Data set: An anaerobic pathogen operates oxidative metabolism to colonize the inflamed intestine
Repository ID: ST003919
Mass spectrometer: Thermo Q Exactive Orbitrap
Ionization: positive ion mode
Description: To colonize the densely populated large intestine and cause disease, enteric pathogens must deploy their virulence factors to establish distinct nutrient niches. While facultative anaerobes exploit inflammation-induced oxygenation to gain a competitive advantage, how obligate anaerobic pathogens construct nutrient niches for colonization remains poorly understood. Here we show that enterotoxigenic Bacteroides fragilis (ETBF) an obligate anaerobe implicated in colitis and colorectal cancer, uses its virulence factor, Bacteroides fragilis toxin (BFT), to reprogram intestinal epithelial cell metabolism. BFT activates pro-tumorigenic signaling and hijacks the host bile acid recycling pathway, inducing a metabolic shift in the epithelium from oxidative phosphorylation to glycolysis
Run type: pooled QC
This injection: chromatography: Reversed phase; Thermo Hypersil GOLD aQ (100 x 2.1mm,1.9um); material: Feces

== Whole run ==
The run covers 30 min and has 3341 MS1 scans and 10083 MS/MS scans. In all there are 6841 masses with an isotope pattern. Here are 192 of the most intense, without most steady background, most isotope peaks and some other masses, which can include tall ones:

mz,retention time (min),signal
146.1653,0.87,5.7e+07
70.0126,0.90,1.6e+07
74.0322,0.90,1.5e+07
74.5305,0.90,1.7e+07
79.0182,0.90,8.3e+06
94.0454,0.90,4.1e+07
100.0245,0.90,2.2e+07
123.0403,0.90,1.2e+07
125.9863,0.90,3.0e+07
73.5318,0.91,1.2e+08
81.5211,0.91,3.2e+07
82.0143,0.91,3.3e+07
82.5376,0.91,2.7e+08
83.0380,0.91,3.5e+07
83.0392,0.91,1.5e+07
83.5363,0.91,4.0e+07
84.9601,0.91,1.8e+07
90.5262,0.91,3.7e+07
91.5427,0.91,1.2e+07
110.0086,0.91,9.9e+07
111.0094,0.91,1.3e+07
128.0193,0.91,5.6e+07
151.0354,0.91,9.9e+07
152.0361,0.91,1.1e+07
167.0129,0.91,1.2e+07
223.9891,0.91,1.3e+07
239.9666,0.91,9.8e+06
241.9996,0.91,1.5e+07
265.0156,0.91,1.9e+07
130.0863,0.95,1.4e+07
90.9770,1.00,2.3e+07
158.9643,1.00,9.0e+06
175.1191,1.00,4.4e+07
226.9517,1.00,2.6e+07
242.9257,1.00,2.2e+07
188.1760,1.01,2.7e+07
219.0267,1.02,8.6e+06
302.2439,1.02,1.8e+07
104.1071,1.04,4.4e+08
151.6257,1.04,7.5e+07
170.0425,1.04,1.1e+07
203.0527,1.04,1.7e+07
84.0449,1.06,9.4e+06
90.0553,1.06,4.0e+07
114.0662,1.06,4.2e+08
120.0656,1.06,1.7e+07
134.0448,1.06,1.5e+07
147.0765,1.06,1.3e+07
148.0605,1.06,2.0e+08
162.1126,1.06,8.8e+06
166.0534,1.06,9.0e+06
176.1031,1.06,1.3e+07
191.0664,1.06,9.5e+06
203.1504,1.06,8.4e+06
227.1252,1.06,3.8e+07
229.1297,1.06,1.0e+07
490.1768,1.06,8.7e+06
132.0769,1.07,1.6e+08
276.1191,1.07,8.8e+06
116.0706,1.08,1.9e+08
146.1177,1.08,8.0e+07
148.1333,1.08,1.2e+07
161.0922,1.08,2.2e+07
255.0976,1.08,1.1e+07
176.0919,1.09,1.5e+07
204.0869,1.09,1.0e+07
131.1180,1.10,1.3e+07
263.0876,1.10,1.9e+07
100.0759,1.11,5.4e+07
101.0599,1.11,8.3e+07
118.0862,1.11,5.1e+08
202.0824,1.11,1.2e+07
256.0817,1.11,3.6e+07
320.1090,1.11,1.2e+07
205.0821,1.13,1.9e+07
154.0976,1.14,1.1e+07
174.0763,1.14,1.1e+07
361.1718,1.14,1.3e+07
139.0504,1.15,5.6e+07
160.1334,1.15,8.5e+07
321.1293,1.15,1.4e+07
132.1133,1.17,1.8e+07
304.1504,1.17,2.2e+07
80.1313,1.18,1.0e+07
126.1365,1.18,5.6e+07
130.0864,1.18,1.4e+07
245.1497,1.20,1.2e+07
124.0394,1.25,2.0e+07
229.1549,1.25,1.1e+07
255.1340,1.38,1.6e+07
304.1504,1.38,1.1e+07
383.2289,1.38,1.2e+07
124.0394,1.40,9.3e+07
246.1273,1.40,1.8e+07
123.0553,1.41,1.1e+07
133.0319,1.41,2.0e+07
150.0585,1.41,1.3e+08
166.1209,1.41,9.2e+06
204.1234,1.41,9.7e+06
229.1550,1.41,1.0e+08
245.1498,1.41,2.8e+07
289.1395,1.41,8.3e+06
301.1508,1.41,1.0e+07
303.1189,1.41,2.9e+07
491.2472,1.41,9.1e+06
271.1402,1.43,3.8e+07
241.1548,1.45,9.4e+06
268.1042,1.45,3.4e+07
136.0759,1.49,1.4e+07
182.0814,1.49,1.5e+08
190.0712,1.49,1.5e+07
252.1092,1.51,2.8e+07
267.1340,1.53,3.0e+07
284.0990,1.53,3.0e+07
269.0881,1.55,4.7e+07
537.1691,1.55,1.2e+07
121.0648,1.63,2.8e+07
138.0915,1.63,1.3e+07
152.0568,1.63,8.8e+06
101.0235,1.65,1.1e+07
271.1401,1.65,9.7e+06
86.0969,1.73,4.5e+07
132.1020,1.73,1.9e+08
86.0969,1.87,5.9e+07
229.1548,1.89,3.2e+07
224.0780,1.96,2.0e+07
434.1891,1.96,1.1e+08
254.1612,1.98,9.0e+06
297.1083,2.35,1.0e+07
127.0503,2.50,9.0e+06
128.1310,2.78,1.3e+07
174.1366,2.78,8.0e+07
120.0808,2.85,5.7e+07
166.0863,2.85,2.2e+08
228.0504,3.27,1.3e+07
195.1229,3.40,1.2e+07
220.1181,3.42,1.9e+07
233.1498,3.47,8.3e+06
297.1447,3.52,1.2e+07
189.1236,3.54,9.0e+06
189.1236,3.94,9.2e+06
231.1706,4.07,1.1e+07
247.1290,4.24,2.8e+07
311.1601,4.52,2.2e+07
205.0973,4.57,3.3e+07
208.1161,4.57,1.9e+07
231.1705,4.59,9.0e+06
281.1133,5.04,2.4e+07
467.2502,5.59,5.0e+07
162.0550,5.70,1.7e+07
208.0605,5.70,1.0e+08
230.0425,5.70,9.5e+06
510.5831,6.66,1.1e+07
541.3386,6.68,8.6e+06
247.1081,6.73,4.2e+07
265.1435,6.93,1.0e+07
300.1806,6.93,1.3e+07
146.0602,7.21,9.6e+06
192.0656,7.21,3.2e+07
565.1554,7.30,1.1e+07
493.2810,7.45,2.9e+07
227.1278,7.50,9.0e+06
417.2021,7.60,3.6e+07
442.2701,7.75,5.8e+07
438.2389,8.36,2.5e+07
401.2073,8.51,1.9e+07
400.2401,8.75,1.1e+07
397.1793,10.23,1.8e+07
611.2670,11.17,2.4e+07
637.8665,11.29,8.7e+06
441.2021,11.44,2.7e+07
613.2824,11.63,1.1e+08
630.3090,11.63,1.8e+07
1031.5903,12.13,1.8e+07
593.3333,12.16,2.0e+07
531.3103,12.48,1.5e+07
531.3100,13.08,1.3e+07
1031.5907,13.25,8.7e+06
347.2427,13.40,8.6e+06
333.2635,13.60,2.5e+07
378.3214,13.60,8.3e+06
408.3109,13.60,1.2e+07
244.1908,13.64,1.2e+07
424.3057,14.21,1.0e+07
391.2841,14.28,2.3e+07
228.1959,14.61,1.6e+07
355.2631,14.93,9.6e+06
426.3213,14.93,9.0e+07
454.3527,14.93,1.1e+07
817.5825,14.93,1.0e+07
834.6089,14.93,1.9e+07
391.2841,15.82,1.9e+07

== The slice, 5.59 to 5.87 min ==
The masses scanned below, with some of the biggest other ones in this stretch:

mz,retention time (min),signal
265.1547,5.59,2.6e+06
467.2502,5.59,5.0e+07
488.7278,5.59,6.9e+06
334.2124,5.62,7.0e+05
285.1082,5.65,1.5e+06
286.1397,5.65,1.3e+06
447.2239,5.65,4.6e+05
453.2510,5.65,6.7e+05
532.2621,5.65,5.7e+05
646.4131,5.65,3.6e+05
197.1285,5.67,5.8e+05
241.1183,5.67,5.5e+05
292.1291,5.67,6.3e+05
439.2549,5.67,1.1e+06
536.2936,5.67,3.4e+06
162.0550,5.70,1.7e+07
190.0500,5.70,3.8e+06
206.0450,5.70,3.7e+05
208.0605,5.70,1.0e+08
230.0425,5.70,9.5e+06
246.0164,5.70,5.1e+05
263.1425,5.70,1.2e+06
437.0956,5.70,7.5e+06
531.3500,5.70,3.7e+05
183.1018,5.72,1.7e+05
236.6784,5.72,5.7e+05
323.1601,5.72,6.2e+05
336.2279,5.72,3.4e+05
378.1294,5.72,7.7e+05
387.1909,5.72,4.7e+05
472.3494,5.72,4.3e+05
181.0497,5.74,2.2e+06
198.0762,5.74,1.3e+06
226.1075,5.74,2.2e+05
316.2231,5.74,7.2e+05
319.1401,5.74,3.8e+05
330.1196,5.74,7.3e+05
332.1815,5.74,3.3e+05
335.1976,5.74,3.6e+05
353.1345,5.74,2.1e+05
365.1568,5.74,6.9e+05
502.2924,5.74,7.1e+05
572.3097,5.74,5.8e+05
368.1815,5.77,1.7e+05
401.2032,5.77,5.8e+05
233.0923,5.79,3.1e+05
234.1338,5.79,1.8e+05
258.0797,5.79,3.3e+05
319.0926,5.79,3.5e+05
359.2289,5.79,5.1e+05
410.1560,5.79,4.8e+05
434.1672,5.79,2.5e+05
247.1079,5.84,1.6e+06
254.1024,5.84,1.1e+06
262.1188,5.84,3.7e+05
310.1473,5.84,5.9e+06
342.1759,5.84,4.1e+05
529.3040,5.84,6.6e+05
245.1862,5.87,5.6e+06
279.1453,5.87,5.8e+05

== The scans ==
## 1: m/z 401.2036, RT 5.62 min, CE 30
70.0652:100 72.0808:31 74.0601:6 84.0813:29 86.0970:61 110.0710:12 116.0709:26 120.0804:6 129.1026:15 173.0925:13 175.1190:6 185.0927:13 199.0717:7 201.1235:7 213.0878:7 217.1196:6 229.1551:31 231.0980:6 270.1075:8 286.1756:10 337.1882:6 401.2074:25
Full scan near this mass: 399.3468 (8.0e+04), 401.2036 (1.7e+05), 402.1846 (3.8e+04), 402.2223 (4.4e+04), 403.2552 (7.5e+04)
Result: Ion C17H29N4O7+, likely [M+H]+ of C17H28N4O7; structure open.
Peak formulas, by exact mass:
  401.2074 precursor
  337.1882 C16H25N4O4+
  286.1756 C13H24N3O4+
  231.0980 C9H15N2O5+
  229.1551 C11H21N2O3+
  213.0878 C9H13N2O4+
  201.1235 C9H17N2O3+
  199.0717 C8H11N2O4+
  185.0927 C8H13N2O3+
  175.1190 C6H15N4O2+
  173.0925 C7H13N2O3+
  129.1026 C6H13N2O+
  120.0804 C8H10N+
  116.0709 C5H10NO2+
  110.0710 C5H8N3+
  86.0970 C5H12N+
  84.0813 C5H10N+
  74.0601 C3H8NO+
  72.0808 C4H10N+
  70.0652 C4H8N+

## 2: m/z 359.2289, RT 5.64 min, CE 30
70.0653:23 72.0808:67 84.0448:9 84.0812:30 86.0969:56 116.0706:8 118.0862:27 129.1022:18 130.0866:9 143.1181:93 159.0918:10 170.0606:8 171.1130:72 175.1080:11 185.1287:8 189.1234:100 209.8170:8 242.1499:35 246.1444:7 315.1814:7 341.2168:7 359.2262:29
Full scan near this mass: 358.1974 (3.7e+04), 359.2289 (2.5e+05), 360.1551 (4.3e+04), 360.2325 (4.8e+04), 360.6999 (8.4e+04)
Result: Ion C16H31N4O5+, likely [M+H]+ of C16H30N4O5; structure open.
Peak formulas, by exact mass:
  359.2262 precursor
  246.1444 C10H20N3O4+
  242.1499 C11H20N3O3+
  189.1234 C8H17N2O3+
  185.1287 C9H17N2O2+
  175.1080 C7H15N2O3+
  171.1130 C8H15N2O2+
  170.0606 C11H8NO+
  159.0918 C10H11N2+
  143.1181 C7H15N2O+
  130.0866 C6H12NO2+
  129.1022 C6H13N2O+
  118.0862 C5H12NO2+
  116.0706 C5H10NO2+
  86.0969 C5H12N+
  84.0812 C5H10N+
  84.0448 C4H6NO+
  72.0808 C4H10N+
  70.0653 C4H8N+

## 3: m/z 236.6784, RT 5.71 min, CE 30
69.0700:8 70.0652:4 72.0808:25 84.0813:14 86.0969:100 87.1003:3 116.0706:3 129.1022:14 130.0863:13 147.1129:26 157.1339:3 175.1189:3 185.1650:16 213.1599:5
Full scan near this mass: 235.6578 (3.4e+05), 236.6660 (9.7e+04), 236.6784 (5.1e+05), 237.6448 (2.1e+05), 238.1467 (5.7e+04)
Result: Unassigned.

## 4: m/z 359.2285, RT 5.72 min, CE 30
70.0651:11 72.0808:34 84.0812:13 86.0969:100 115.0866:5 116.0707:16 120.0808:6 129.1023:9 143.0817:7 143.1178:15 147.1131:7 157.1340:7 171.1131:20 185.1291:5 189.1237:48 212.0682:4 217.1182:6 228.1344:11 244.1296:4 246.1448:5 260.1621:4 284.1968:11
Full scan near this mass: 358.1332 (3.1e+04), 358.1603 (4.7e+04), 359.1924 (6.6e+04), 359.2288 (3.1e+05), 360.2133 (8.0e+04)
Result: Ion C16H31N4O5+, likely [M+H]+ of C16H30N4O5; structure open. Class: Polypeptides.
Peak formulas, by exact mass:
  284.1968 C14H26N3O3+
  246.1448 C10H20N3O4+
  244.1296 C10H18N3O4+
  228.1344 C10H18N3O3+
  217.1182 C9H17N2O4+
  189.1237 C8H17N2O3+
  185.1291 C9H17N2O2+
  171.1131 C8H15N2O2+
  157.1340 C8H17N2O+
  147.1131 C6H15N2O2+
  143.1178 C7H15N2O+
  143.0817 C6H11N2O2+
  129.1023 C6H13N2O+
  120.0808 C8H10N+
  116.0707 C5H10NO2+
  115.0866 C5H11N2O+
  86.0969 C5H12N+
  84.0812 C5H10N+
  72.0808 C4H10N+
  70.0651 C4H8N+

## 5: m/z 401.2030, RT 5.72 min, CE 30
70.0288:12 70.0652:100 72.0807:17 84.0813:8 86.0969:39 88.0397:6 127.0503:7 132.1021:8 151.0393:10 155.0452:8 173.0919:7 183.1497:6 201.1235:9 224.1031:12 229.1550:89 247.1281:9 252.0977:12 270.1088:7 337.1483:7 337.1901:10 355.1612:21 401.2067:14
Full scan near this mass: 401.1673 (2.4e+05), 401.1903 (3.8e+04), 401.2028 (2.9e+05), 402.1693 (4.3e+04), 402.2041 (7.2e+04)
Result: Ion C17H29N4O7+, likely [M+H]+ of C17H28N4O7; structure open.
Peak formulas, by exact mass:
  401.2067 precursor
  355.1612 C15H23N4O6+
  270.1088 C11H16N3O5+
  252.0977 C11H14N3O4+
  229.1550 C11H21N2O3+
  224.1031 C10H14N3O3+
  201.1235 C9H17N2O3+
  183.1497 C10H19N2O+
  173.0919 C7H13N2O3+
  155.0452 C6H7N2O3+
  151.0393 C8H7O3+
  132.1021 C6H14NO2+
  127.0503 C5H7N2O2+
  88.0397 C3H6NO2+
  86.0969 C5H12N+
  84.0813 C5H10N+
  72.0807 C4H10N+
  70.0652 C4H8N+
  70.0288 C3H4NO+

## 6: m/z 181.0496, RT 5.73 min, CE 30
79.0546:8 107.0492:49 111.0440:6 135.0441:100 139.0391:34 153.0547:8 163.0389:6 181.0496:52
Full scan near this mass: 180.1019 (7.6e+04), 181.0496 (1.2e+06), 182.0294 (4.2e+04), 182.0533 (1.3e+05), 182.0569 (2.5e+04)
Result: The ion is C9H9O4+.
Peak formulas, by exact mass:
  181.0496 precursor
  163.0389 C9H7O3+
  153.0547 C8H9O3+
  139.0391 C7H7O3+
  135.0441 C8H7O2+
  111.0440 C6H7O2+
  107.0492 C7H7O+
  79.0546 C6H7+

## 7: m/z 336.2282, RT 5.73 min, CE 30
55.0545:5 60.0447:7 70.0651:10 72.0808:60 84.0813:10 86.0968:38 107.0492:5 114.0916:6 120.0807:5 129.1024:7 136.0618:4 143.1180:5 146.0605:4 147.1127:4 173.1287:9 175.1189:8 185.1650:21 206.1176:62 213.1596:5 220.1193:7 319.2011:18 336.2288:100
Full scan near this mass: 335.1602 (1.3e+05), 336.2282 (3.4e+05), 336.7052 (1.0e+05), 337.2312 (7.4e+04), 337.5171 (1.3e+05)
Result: Ion C18H30N3O3+, likely [M+H]+ of C18H29N3O3; structure open.
Chance of each structure for C18H29N3O3 [M+H]+:
  CC(=O)NCCCCNCCCNC(=O)CCc1ccc(O)cc1 (in silico), p=0.08
  CC(=O)NCCCNCCCCNC(=O)CCc1ccc(O)cc1 (in silico), p=0.03
  other, p=0.89
Peak formulas, by exact mass:
  336.2288 precursor
  319.2011 C18H27N2O3+
  213.1596 C11H21N2O2+
  206.1176 C12H16NO2+
  185.1650 C10H21N2O+
  173.1287 C8H17N2O2+
  147.1127 C6H15N2O2+
  146.0605 C9H8NO+
  143.1180 C7H15N2O+
  129.1024 C6H13N2O+
  120.0807 C8H10N+
  114.0916 C6H12NO+
  107.0492 C7H7O+
  86.0968 C5H12N+
  84.0813 C5H10N+
  72.0808 C4H10N+
  70.0651 C4H8N+
  60.0447 C2H6NO+
  55.0545 C4H7+

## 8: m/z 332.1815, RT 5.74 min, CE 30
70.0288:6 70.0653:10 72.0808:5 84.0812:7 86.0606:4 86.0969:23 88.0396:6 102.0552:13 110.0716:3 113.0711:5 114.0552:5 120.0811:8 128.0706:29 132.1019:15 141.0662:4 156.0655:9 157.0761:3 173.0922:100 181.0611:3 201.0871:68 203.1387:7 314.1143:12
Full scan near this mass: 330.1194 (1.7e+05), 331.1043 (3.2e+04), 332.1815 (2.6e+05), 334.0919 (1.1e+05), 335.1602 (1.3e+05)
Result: Ion C14H26N3O6+, likely [M+H]+ of C14H25N3O6; structure open.
Peak formulas, by exact mass:
  203.1387 C9H19N2O3+
  201.0871 C8H13N2O4+
  173.0922 C7H13N2O3+
  156.0655 C7H10NO3+
  141.0662 C6H9N2O2+
  132.1019 C6H14NO2+
  128.0706 C6H10NO2+
  120.0811 C8H10N+
  114.0552 C5H8NO2+
  113.0711 C5H9N2O+
  102.0552 C4H8NO2+
  88.0396 C3H6NO2+
  86.0969 C5H12N+
  86.0606 C4H8NO+
  84.0812 C5H10N+
  72.0808 C4H10N+
  70.0653 C4H8N+
  70.0288 C3H4NO+

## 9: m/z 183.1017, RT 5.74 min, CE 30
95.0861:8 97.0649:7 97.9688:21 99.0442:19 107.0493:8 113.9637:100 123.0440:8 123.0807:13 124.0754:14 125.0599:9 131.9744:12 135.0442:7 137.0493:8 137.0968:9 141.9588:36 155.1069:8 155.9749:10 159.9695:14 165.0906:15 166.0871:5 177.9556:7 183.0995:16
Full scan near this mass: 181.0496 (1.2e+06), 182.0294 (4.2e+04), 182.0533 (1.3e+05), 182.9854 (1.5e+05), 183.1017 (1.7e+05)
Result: Best ion formula, uncertain: C10H15O3+. This spectrum alone may not be enough to confirm it. Much of the strong signal is not assigned to this ion.

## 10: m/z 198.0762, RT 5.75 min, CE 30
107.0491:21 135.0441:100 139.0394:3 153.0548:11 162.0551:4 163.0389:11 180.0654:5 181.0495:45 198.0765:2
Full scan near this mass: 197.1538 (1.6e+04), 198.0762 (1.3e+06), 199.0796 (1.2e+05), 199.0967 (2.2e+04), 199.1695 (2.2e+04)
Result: The ion is C9H12NO4+. Class: Carboxylic acids and derivatives.
Peak formulas, by exact mass:
  198.0765 precursor
  181.0495 C9H9O4+
  180.0654 C9H10NO3+
  163.0389 C9H7O3+
  153.0548 C8H9O3+
  135.0441 C8H7O2+
  107.0491 C7H7O+

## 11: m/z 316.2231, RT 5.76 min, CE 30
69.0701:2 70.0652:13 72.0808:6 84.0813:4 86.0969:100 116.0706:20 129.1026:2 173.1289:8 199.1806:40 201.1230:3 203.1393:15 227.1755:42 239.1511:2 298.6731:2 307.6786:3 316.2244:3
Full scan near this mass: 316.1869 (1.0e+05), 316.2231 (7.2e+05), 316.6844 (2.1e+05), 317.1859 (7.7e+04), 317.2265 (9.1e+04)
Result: Ion C15H30N3O4+, likely [M+H]+ of C15H29N3O4; structure open.
Peak formulas, by exact mass:
  316.2244 precursor
  227.1755 C12H23N2O2+
  203.1393 C9H19N2O3+
  199.1806 C11H23N2O+
  173.1289 C8H17N2O2+
  116.0706 C5H10NO2+
  86.0969 C5H12N+
  84.0813 C5H10N+
  72.0808 C4H10N+
  70.0652 C4H8N+

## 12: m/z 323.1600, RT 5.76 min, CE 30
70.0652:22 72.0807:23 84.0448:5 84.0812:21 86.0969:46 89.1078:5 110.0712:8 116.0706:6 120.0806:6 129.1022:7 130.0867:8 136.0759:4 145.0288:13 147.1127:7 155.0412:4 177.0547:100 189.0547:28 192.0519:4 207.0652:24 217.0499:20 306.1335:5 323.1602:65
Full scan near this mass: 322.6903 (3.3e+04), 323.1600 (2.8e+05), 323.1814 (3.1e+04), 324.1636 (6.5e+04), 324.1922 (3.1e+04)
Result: Ion C16H23N2O5+, likely [M+H]+ of C16H22N2O5; structure open.
Peak formulas, by exact mass:
  323.1602 precursor
  306.1335 C16H20NO5+
  207.0652 C11H11O4+
  189.0547 C11H9O3+
  177.0547 C10H9O3+
  147.1127 C6H15N2O2+
  145.0288 C9H5O2+
  130.0867 C6H12NO2+
  129.1022 C6H13N2O+
  120.0806 C8H10N+
  116.0706 C5H10NO2+
  89.1078 C4H13N2+
  86.0969 C5H12N+
  84.0812 C5H10N+
  84.0448 C4H6NO+
  72.0807 C4H10N+
  70.0652 C4H8N+

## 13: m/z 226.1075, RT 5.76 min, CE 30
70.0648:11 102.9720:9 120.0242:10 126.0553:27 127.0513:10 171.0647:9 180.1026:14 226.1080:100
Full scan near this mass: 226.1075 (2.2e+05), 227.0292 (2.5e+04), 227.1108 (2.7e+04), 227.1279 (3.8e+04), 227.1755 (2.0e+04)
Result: The ion is C11H16NO4+.
Peak formulas, by exact mass:
  226.1080 precursor
  180.1026 C10H14NO2+
  171.0647 C8H11O4+
  126.0553 C6H8NO2+
  70.0648 C4H8N+

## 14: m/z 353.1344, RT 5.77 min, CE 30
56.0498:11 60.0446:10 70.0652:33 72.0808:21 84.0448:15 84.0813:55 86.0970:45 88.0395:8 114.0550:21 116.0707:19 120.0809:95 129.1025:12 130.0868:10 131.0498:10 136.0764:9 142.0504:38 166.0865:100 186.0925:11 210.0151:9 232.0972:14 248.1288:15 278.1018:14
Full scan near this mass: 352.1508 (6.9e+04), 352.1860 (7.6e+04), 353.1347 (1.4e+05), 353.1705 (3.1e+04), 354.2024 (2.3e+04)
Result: Ion C16H21N2O7+, likely [M+H]+ of C16H20N2O7; structure open. Class: Carboxylic acids and derivatives.
Peak formulas, by exact mass:
  278.1018 C14H16NO5+
  248.1288 C14H18NO3+
  232.0972 C13H14NO3+
  186.0925 C12H12NO+
  166.0865 C9H12NO2+
  142.0504 C6H8NO3+
  136.0764 C8H10NO+
  131.0498 C9H7O+
  130.0868 C6H12NO2+
  129.1025 C6H13N2O+
  120.0809 C8H10N+
  116.0707 C5H10NO2+
  114.0550 C5H8NO2+
  88.0395 C3H6NO2+
  86.0970 C5H12N+
  84.0813 C5H10N+
  84.0448 C4H6NO+
  72.0808 C4H10N+
  70.0652 C4H8N+
  60.0446 C2H6NO+
  56.0498 C3H6N+

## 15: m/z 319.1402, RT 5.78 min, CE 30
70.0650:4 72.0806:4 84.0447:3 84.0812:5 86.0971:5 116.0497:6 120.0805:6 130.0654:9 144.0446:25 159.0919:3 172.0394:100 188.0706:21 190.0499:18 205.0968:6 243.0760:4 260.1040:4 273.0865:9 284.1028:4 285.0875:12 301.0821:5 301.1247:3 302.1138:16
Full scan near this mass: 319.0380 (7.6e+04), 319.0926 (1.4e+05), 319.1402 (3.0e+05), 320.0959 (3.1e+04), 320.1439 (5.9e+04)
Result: [M+H]+ of C15H18N4O4; a weak lead is Asn-Trp, NC(=O)CC(N)C(=O)NC(Cc1c[nH]c2ccccc12)C(=O)O or something close to it.
Peak formulas, by exact mass:
  302.1138 C15H16N3O4+
  284.1028 C15H14N3O3+
  273.0865 C14H13N2O4+
  260.1040 C13H14N3O3+
  243.0760 C13H11N2O3+
  205.0968 C11H13N2O2+
  190.0499 C10H8NO3+
  188.0706 C11H10NO2+
  172.0394 C10H6NO2+
  144.0446 C9H6NO+
  130.0654 C9H8N+
  120.0805 C8H10N+
  116.0497 C8H6N+
  86.0971 C5H12N+
  84.0812 C5H10N+

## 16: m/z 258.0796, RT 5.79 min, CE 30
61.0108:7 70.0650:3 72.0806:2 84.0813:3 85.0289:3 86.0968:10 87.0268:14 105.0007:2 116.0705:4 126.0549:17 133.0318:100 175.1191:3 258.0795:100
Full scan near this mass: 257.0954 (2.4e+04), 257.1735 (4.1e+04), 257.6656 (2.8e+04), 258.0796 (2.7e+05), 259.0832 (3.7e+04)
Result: Level 4: C11H16NO4S+.
Peak formulas, by exact mass:
  258.0795 precursor
  133.0318 C5H9O2S+
  126.0549 C6H8NO2+
  116.0705 C5H10NO2+
  87.0268 C4H7S+
  86.0968 C5H12N+
  61.0108 C2H5S+

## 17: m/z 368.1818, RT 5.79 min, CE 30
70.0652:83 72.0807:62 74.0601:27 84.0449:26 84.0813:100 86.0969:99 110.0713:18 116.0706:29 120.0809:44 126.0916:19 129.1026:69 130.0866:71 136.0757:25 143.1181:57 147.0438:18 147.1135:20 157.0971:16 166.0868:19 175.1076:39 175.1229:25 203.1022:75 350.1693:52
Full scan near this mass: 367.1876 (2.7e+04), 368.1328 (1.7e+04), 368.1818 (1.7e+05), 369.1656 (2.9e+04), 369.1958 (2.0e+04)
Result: Ion C17H26N3O6+, likely [M+H]+ of C17H25N3O6; structure open.
Peak formulas, by exact mass:
  203.1022 C8H15N2O4+
  175.1229 C11H15N2+
  175.1076 C7H15N2O3+
  166.0868 C9H12NO2+
  157.0971 C7H13N2O2+
  147.1135 C6H15N2O2+
  147.0438 C9H7O2+
  143.1181 C7H15N2O+
  136.0757 C8H10NO+
  130.0866 C6H12NO2+
  129.1026 C6H13N2O+
  126.0916 C7H12NO+
  120.0809 C8H10N+
  116.0706 C5H10NO2+
  110.0713 C5H8N3+
  86.0969 C5H12N+
  84.0813 C5H10N+
  84.0449 C4H6NO+
  74.0601 C3H8NO+
  72.0807 C4H10N+
  70.0652 C4H8N+

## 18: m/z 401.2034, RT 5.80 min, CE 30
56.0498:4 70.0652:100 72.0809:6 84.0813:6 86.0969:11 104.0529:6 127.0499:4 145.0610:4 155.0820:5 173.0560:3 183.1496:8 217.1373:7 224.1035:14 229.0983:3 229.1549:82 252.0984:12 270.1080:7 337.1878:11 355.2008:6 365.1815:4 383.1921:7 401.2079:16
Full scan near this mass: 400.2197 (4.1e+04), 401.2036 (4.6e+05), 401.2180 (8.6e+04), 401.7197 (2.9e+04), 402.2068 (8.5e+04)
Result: Ion C17H29N4O7+, likely [M+H]+ of C17H28N4O7; structure open. Class: Polypeptides.
Chance of each structure for C17H28N4O7 [M+H]+:
  CCC(C)C(NC(=O)C1CCCN1C(=O)CNC(=O)C(N)CC(=O)O)C(=O)O (in silico), p=0.09
  CC(C)CC(NC(=O)C1CCCN1C(=O)CNC(=O)C(N)CC(=O)O)C(=O)O (in silico), p=0.04
  other, p=0.87
Peak formulas, by exact mass:
  401.2079 precursor
  383.1921 C17H27N4O6+
  337.1878 C16H25N4O4+
  270.1080 C11H16N3O5+
  252.0984 C11H14N3O4+
  229.1549 C11H21N2O3+
  224.1035 C10H14N3O3+
  183.1496 C10H19N2O+
  155.0820 C7H11N2O2+
  86.0969 C5H12N+
  84.0813 C5H10N+
  72.0809 C4H10N+
  70.0652 C4H8N+

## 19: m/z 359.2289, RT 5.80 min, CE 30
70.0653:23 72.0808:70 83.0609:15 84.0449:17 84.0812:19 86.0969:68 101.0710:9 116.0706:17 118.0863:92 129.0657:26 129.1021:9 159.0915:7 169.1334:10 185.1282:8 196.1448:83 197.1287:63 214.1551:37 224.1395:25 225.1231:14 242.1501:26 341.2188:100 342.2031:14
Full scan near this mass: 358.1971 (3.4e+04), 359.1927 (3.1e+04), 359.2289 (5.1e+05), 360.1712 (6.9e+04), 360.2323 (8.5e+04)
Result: Ion C16H31N4O5+, likely [M+H]+ of C16H30N4O5; structure open.
Chance of each structure for C16H30N4O5 [M+H]+:
  Gln-Leu-Val, CC(C)CC(NC(=O)C(N)CCC(N)=O)C(=O)NC(C(=O)O)C(C)C, p=0.10
  Gln-Ile-Val, CCC(C)C(NC(=O)C(N)CCC(N)=O)C(=O)NC(C(=O)O)C(C)C, p=0.08
  other, p=0.82
Peak formulas, by exact mass:
  342.2031 C16H28N3O5+
  341.2188 C16H29N4O4+
  242.1501 C11H20N3O3+
  225.1231 C11H17N2O3+
  224.1395 C11H18N3O2+
  214.1551 C10H20N3O2+
  197.1287 C10H17N2O2+
  196.1448 C10H18N3O+
  185.1282 C9H17N2O2+
  169.1334 C9H17N2O+
  159.0915 C10H11N2+
  129.1021 C6H13N2O+
  129.0657 C5H9N2O2+
  118.0863 C5H12NO2+
  116.0706 C5H10NO2+
  101.0710 C4H9N2O+
  86.0969 C5H12N+
  84.0812 C5H10N+
  84.0449 C4H6NO+
  83.0609 C4H7N2+
  72.0808 C4H10N+
  70.0653 C4H8N+

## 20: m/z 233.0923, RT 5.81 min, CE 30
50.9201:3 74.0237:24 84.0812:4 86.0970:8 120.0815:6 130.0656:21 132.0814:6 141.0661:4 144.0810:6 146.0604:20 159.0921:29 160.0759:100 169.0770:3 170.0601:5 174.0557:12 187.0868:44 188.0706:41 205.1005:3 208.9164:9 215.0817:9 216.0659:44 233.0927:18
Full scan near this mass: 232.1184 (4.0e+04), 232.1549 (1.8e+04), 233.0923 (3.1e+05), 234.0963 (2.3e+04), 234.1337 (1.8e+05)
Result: Ion C12H13N2O3+, likely [M+H]+ of C12H12N2O3; structure open.
Chance of each structure for C12H12N2O3 [M+H]+:
  1-formyl-d-tryptophan, NC(Cc1cn(C=O)c2ccccc12)C(=O)O, p=0.13
  O=CNC(Cc1c[nH]c2ccccc12)C(=O)O, p=0.10
  other, p=0.77
Peak formulas, by exact mass:
  233.0927 precursor
  216.0659 C12H10NO3+
  215.0817 C12H11N2O2+
  188.0706 C11H10NO2+
  187.0868 C11H11N2O+
  174.0557 C10H8NO2+
  170.0601 C11H8NO+
  160.0759 C10H10NO+
  159.0921 C10H11N2+
  146.0604 C9H8NO+
  144.0810 C10H10N+
  132.0814 C9H10N+
  130.0656 C9H8N+
  120.0815 C8H10N+
  74.0237 C2H4NO2+

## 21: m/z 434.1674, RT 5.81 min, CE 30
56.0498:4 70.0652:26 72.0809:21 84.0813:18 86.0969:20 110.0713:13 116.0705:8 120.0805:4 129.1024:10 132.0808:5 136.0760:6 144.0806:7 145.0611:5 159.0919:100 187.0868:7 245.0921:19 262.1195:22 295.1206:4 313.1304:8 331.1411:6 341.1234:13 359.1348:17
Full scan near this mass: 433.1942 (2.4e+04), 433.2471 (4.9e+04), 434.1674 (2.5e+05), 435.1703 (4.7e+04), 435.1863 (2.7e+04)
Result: Ion C19H24N5O7+, likely [M+H]+ of C19H23N5O7; structure open. Class: Polypeptides.
Chance of each structure for C19H23N5O7 [M+H]+:
  NCC(=O)NC(CC(=O)O)C(=O)NC(Cc1c[nH]c2ccccc12)C(=O)NCC(=O)O (in silico), p=0.08
  NC(CC(=O)O)C(=O)NCC(=O)NC(Cc1c[nH]c2ccccc12)C(=O)NCC(=O)O (in silico), p=0.04
  other, p=0.88
Peak formulas, by exact mass:
  359.1348 C17H19N4O5+
  331.1411 C16H19N4O4+
  313.1304 C16H17N4O3+
  262.1195 C13H16N3O3+
  245.0921 C13H13N2O3+
  187.0868 C11H11N2O+
  159.0919 C10H11N2+
  145.0611 C5H9N2O3+
  144.0806 C10H10N+
  136.0760 C8H10NO+
  132.0808 C9H10N+
  129.1024 C6H13N2O+
  120.0805 C8H10N+
  116.0705 C5H10NO2+
  110.0713 C5H8N3+
  86.0969 C5H12N+
  84.0813 C5H10N+
  72.0809 C4H10N+
  70.0652 C4H8N+
  56.0498 C3H6N+

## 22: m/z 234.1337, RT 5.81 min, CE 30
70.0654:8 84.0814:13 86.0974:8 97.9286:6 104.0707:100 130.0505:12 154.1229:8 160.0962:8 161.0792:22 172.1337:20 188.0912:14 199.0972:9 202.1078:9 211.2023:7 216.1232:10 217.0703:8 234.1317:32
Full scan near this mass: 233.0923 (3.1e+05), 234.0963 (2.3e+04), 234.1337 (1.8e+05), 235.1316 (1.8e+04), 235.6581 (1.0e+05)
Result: Likely Hopantenic acid, CC(C)(CO)C(O)C(=O)NCCCC(=O)O (C10H19NO5, [M+H]+). Class: Carboxylic acids and derivatives.
Chance of each structure for C10H19NO5 [M+H]+:
  Hopantenic acid, CC(C)(CO)C(O)C(=O)NCCCC(=O)O, p=0.87
  other, p=0.13
Peak formulas, by exact mass:
  234.1317 precursor
  216.1232 C10H18NO4+
  202.1078 C9H16NO4+
  199.0972 C10H15O4+
  188.0912 C8H14NO4+
  172.1337 C9H18NO2+
  160.0962 C7H14NO3+ (*CNC(=O)C(O)C(C)(C)CO)
  154.1229 C9H16NO+
  130.0505 C5H8NO3+ (*C(=O)NCCCC(=O)O)
  104.0707 C4H10NO2+ (*NCCCC(=O)O)
  86.0974 C5H12N+
  84.0814 C5H10N+
  70.0654 C4H8N+

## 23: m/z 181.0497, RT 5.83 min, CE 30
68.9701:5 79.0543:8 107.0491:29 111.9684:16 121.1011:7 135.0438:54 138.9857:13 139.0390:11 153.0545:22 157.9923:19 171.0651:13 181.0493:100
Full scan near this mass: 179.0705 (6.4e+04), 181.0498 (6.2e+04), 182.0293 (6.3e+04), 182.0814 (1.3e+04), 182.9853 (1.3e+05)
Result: Comes out with scan 10, whose fragments include this mass, so it may be a piece broken off in the ion source. Going by this scan only: The ion is C9H9O4+.
Chance of each structure for C9H8O4 [M+H]+:
  2-methyl-7,8-dihydropyrano[3,2-b]pyran-4,6-dione, Cc1cc(=O)c2c(o1)CCC(=O)O2, p=0.12
  5,6,7-trihydroxy-2,3-dihydroinden-1-one, O=C1CCc2cc(O)c(O)c(O)c21, p=0.05
  4,5,6-trihydroxy-2,3-dihydroinden-1-one, O=C1CCc2c1cc(O)c(O)c2O, p=0.05
  Caffeic acid, O=C(O)C=Cc1ccc(O)c(O)c1, p=0.04
  other, p=0.74
Peak formulas, by exact mass:
  181.0493 precursor
  153.0545 C8H9O3+
  139.0390 C7H7O3+
  135.0438 C8H7O2+
  107.0491 C7H7O+
  79.0543 C6H7+

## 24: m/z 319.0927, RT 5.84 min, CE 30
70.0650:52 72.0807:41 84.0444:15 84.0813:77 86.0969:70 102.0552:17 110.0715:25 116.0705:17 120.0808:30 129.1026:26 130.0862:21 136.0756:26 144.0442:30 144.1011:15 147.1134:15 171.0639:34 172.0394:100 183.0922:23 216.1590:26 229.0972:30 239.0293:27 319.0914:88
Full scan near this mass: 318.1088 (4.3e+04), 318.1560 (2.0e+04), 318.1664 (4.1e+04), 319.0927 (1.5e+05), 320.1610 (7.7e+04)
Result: Ion C15H15N2O6+, likely [M+H]+ of C15H14N2O6; structure open. Class: Carboxylic acids and derivatives. A better scan would help confirm this.
Chance of each structure for C15H14N2O6 [M+H]+:
  N#CC(=Cc1ccc(O)cc1)C(=O)NC(CCC(=O)O)C(=O)O (in silico), p=0.11
  O=C(O)CCC(NC(=O)c1cc(=O)[nH]c2ccccc12)C(=O)O (in silico), p=0.06
  other, p=0.83
Peak formulas, by exact mass:
  319.0914 precursor
  239.0293 C9H7N2O6+
  229.0972 C13H13N2O2+
  183.0922 C12H11N2+
  172.0394 C10H6NO2+
  144.0442 C9H6NO+
  136.0756 C8H10NO+
  120.0808 C8H10N+
  116.0705 C5H10NO2+
  102.0552 C4H8NO2+
  84.0813 C5H10N+
  84.0444 C4H6NO+
  70.0650 C4H8N+

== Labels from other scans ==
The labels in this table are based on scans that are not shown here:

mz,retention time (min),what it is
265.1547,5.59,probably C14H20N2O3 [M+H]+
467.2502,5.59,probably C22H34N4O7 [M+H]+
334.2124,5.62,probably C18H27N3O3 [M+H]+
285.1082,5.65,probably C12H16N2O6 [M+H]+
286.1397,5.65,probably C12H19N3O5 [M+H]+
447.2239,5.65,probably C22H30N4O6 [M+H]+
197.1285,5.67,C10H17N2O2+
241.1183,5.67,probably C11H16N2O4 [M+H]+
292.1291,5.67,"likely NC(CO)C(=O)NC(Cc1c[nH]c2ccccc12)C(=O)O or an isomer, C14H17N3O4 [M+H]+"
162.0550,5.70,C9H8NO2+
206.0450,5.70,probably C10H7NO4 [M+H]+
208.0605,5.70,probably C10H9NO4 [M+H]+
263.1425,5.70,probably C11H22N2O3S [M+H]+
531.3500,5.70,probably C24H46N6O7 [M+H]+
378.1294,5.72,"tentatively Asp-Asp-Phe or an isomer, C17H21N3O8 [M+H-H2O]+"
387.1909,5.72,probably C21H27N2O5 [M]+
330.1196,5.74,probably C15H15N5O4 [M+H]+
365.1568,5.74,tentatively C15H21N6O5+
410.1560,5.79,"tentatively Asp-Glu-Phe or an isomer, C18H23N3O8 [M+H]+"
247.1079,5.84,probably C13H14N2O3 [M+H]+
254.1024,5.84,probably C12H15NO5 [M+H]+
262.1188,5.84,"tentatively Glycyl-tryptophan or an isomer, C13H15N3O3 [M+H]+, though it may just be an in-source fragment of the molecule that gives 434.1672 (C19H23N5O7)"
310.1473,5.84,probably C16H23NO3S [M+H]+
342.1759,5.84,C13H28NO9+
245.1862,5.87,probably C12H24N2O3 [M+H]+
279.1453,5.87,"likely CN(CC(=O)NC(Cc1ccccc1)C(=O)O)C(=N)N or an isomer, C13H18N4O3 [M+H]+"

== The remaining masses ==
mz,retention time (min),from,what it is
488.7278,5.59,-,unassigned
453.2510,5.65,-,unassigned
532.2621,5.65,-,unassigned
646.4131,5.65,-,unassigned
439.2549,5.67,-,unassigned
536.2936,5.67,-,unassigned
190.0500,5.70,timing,probably [M+H-H2O]+ of the molecule that gives 208.0605 (C10H9NO4)
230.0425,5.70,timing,probably [M+Na]+ of the molecule that gives 208.0605 (C10H9NO4)
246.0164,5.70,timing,probably [M+K]+ of the molecule that gives 208.0605 (C10H9NO4)
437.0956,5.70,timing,probably [2M+Na]+ of the molecule that gives 208.0605 (C10H9NO4)
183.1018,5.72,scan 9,tentatively C10H15O3+ (the spectrum may be mixed)
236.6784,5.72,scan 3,unassigned
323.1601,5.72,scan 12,probably C16H22N2O5 [M+H]+
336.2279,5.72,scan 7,probably C18H29N3O3 [M+H]+
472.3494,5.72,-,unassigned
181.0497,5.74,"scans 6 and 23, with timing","C9H9O4+, probably an in-source fragment of the molecule that gives 198.0762 (C9H12NO4+)"
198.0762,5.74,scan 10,C9H12NO4+
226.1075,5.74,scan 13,C11H16NO4+
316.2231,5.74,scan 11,probably C15H29N3O4 [M+H]+
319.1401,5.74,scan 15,"tentatively Asn-Trp or an isomer, C15H18N4O4 [M+H]+"
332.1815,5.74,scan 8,probably C14H25N3O6 [M+H]+
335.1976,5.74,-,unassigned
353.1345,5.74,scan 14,probably C16H20N2O7 [M+H]+
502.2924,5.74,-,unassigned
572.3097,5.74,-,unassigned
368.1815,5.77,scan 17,probably C17H25N3O6 [M+H]+
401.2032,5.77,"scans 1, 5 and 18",probably C17H28N4O7 [M+H]+
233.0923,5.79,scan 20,probably C12H12N2O3 [M+H]+
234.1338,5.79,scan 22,"likely Hopantenic acid, C10H19NO5 [M+H]+"
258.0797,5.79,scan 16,C11H16NO4S+
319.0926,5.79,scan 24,probably C15H14N2O6 [M+H]+
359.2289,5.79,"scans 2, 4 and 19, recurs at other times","probably C16H30N4O5 [M+H]+ (perhaps background, or a peak's tail)"
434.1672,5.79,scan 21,probably C19H23N5O7 [M+H]+
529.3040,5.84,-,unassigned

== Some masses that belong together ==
- At 5.70 min, 5 masses probably come from one molecule, C10H9NO4: 208.0605 [M+H]+, 230.0425 [M+Na]+, 246.0164 [M+K]+, 190.0500 [M+H-H2O]+ and 437.0956 [2M+Na]+.